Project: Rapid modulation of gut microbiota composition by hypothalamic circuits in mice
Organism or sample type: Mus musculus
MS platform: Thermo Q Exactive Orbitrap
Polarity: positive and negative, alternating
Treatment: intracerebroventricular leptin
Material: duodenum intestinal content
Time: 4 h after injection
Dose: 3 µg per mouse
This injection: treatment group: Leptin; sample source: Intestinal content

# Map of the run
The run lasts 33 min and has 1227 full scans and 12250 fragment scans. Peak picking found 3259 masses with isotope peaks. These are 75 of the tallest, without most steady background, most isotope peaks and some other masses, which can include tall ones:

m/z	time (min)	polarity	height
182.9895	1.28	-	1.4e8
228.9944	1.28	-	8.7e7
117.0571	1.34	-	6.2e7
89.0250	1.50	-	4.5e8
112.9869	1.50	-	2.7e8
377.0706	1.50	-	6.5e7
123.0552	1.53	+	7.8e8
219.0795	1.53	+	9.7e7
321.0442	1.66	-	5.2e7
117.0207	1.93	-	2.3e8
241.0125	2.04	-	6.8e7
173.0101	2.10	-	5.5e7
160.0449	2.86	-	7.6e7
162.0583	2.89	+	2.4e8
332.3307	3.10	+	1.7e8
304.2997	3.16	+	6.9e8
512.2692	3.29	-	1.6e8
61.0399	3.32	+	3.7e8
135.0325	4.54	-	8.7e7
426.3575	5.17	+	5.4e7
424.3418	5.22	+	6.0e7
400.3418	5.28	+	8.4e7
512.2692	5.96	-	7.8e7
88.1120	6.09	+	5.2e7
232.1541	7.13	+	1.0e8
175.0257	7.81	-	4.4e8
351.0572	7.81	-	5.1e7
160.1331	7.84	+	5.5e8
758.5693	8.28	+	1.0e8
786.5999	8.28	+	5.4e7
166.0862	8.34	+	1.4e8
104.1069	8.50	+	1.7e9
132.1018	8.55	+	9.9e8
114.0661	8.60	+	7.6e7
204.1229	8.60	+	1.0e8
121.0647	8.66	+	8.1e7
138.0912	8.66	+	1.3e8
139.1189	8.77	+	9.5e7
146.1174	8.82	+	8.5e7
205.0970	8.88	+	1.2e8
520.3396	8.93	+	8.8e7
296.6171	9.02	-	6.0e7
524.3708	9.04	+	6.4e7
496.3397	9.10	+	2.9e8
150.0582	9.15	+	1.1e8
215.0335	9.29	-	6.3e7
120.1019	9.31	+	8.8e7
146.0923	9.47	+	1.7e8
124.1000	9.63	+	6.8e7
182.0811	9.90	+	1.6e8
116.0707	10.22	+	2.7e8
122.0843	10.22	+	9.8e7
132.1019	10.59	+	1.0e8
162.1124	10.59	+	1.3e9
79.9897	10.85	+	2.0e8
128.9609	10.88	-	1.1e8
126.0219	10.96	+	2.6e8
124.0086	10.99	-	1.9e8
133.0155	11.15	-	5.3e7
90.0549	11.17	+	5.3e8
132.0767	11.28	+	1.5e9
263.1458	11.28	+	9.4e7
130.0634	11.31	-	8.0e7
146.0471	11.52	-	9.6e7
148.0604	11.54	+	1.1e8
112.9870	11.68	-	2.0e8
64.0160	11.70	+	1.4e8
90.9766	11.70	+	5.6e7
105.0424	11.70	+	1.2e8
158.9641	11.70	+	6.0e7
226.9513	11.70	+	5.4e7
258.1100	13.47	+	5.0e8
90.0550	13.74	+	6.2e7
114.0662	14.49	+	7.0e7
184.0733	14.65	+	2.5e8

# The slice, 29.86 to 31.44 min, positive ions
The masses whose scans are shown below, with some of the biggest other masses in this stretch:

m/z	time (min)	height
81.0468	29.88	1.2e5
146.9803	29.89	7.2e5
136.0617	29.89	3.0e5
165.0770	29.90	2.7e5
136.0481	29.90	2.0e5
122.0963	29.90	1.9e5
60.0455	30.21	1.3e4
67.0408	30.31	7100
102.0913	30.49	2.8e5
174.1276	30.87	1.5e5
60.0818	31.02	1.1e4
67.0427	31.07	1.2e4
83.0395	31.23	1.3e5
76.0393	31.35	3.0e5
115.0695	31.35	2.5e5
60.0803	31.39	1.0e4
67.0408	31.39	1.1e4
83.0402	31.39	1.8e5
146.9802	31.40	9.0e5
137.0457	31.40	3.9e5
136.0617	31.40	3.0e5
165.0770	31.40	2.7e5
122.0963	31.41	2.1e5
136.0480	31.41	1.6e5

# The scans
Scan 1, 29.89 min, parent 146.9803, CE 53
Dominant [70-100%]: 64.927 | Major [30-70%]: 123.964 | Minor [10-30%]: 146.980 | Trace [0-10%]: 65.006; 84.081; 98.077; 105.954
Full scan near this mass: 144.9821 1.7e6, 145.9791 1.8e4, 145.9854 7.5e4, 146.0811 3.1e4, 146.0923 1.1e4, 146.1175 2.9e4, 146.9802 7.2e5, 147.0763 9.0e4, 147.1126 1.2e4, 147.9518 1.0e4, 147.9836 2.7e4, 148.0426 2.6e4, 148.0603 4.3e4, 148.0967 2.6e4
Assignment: Likely inorganic or metal-containing ion. Confidence 0.80.

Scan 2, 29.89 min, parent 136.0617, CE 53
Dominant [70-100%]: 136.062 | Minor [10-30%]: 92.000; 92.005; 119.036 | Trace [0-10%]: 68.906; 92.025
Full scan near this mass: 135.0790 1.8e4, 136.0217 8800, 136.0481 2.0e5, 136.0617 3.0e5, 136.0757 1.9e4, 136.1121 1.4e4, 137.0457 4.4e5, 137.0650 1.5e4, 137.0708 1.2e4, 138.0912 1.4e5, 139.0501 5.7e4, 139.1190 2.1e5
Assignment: The ion is C5H6N5+.

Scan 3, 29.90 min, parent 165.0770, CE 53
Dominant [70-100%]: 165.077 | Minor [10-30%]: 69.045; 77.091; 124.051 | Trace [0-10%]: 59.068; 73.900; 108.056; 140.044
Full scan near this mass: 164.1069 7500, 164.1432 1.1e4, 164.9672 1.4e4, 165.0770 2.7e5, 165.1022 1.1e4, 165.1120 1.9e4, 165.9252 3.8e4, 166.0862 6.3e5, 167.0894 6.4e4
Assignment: Tentative composition C7H9N4O+.

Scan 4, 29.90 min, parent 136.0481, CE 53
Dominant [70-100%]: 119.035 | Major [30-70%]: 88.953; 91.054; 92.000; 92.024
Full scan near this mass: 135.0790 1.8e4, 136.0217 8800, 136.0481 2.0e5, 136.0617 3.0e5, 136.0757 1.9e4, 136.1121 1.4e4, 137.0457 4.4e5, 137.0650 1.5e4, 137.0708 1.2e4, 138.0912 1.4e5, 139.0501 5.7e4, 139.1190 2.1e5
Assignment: The ion is C4H7N3NaO+. This ion alone may not settle the call. The spectrum may be mixed.

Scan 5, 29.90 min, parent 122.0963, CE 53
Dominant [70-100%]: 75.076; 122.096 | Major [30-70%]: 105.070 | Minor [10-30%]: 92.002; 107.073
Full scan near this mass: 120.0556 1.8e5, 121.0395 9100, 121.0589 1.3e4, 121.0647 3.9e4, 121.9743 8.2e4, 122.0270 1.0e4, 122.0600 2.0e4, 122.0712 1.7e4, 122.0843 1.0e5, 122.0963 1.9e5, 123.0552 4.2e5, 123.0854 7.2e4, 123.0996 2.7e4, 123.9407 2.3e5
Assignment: C8H12N+; most likely C8H11N as [M+H]+. No structure assigned. The spectrum may be mixed.

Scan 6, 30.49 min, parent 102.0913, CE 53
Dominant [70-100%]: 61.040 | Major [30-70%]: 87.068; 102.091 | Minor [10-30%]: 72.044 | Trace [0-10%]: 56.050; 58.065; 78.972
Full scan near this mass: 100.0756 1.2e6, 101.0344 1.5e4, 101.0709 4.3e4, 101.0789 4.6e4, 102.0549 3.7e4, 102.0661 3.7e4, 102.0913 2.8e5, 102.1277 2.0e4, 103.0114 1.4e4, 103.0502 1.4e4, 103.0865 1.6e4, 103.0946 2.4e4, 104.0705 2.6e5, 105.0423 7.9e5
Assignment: The ion is C5H12NO+.

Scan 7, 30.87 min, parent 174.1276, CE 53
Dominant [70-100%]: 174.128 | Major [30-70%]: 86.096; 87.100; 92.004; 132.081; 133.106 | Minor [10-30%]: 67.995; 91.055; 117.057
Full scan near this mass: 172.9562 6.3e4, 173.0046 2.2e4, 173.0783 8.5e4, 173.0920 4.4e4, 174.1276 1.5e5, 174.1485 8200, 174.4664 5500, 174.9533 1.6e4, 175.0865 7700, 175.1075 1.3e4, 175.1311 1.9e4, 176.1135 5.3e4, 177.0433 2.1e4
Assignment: The ion is C12H16N+. Confidence 0.95.
Peaks: m/z 174.128 C12H16N+ (precursor) | m/z 132.081 C9H10N+ | m/z 117.057 C8H7N+• | m/z 91.055 C7H7+ | m/z 86.096 C5H12N+

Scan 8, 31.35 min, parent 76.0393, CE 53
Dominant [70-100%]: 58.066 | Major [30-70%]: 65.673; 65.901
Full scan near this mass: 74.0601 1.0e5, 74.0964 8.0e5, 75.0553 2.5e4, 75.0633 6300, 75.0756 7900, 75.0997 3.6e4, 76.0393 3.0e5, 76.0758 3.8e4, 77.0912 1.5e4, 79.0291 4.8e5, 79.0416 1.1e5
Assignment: Tentative composition C2H6NO2+. A better scan would help confirm this. Some main peaks are unassigned, so the spectrum may be mixed.

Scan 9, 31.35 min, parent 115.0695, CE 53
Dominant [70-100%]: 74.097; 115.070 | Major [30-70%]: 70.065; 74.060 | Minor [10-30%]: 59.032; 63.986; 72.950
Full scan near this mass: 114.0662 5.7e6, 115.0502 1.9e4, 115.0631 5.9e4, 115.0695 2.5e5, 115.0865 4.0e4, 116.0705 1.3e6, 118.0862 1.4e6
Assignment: The ion is C4H8N3O+. What was isolated is the M+1 isotope of that ion.

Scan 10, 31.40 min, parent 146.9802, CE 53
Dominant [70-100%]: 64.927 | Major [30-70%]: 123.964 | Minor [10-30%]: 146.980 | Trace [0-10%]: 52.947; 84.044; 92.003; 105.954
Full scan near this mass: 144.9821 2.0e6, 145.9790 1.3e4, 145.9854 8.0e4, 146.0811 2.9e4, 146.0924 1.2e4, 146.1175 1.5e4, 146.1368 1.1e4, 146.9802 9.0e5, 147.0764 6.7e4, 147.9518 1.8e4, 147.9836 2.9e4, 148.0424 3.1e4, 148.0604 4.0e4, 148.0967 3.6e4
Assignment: Likely inorganic or metal-containing ion. Confidence 0.80.

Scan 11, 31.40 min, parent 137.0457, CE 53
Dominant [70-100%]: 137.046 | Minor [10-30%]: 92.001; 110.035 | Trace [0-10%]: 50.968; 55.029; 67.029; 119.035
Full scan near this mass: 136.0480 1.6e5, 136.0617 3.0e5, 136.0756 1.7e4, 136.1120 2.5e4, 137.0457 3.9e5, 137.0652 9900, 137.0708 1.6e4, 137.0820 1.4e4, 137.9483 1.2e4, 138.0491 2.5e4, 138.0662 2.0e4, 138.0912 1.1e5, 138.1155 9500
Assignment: Tentatively Allopurinol, Oc1ncnc2n[nH]cc12 or a related isomer (C5H4N4O, [M+H]+). Confidence 0.50.
Chance of each structure for C5H4N4O [M+H]+: 0.27 Allopurinol, Oc1ncnc2n[nH]cc12 | 0.25 Hypoxanthine, Oc1ncnc2nc[nH]c12 | 0.06 2-Hydroxypurine, O=c1ncc2[nH]cnc2[nH]1 | 0.42 something else
Peaks: m/z 137.046 C5H5N4O+ (precursor) | m/z 119.035 C5H3N4+ | m/z 110.035 C4H4N3O+ | m/z 92.001 C4N2O+• | m/z 67.029 C3H3N2+ | m/z 55.029 C2H3N2+

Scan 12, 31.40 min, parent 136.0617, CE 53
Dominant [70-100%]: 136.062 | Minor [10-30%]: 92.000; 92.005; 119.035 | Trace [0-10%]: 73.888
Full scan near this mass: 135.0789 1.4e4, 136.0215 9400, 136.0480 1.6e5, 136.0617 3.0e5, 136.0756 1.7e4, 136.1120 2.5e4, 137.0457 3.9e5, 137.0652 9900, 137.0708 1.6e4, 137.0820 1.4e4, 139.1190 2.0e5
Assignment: The ion is C5H6N5+. May be an in-source fragment.

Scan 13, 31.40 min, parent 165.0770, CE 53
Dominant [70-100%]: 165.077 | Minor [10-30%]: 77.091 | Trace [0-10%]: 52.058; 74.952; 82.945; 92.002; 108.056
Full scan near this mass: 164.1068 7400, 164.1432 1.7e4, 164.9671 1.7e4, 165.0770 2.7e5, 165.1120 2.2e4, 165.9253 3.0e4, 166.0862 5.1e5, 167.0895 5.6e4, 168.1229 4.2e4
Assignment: The ion is C7H9N4O+. A better scan would help confirm this.

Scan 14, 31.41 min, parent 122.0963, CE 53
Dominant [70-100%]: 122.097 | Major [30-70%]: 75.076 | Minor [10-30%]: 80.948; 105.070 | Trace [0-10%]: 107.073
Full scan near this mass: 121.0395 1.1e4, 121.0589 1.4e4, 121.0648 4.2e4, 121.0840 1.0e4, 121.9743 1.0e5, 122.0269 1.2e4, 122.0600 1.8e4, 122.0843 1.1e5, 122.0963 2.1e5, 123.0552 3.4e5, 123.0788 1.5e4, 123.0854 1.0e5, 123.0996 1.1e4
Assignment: C8H12N+; most likely C8H11N as [M+H]+. No structure assigned. The spectrum may be mixed.

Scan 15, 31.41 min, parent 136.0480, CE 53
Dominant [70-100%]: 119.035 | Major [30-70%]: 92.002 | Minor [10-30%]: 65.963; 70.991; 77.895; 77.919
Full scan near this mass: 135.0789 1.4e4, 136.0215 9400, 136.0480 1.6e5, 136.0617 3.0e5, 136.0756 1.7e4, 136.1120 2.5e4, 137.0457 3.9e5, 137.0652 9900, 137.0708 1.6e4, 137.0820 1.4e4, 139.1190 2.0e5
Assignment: The ion is C4H7N3NaO+. This ion alone may not settle the call. The spectrum may be mixed.

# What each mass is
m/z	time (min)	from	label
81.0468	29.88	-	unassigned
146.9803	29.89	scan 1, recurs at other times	probably an inorganic or metal-containing ion (perhaps background, or a peak's tail)
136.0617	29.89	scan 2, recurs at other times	probably C5H6N5+ (perhaps background, or a peak's tail)
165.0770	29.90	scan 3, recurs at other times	tentatively C7H9N4O+ (perhaps background, or a peak's tail)
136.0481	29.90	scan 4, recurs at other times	probably C4H7N3NaO+ (the spectrum may be mixed) (perhaps background, or a peak's tail)
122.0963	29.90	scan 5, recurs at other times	probably C8H11N [M+H]+ (the spectrum may be mixed) (perhaps background, or a peak's tail)
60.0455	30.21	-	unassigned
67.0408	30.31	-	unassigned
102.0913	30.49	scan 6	probably C5H12NO+
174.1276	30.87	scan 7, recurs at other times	C12H16N+ (perhaps background, or a peak's tail)
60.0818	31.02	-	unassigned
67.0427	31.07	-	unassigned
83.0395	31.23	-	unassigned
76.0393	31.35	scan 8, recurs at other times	tentatively C2H6NO2+ (the spectrum may be mixed) (perhaps background, or a peak's tail)
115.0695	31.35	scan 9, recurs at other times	perhaps an isotope peak of C4H8N3O+ (perhaps background, or a peak's tail)
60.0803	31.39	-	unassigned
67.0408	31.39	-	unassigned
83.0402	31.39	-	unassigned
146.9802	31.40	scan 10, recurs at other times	probably an inorganic or metal-containing ion (perhaps background, or a peak's tail)
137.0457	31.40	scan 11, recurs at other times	tentatively Allopurinol or an isomer, C5H4N4O [M+H]+ (perhaps background, or a peak's tail)
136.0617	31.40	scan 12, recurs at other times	probably C5H6N5+ (perhaps background, or a peak's tail)
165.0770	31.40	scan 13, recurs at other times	probably C7H9N4O+ (perhaps background, or a peak's tail)
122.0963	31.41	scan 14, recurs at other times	probably C8H11N [M+H]+ (the spectrum may be mixed) (perhaps background, or a peak's tail)
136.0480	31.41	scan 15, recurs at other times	probably C4H7N3NaO+ (the spectrum may be mixed) (perhaps background, or a peak's tail)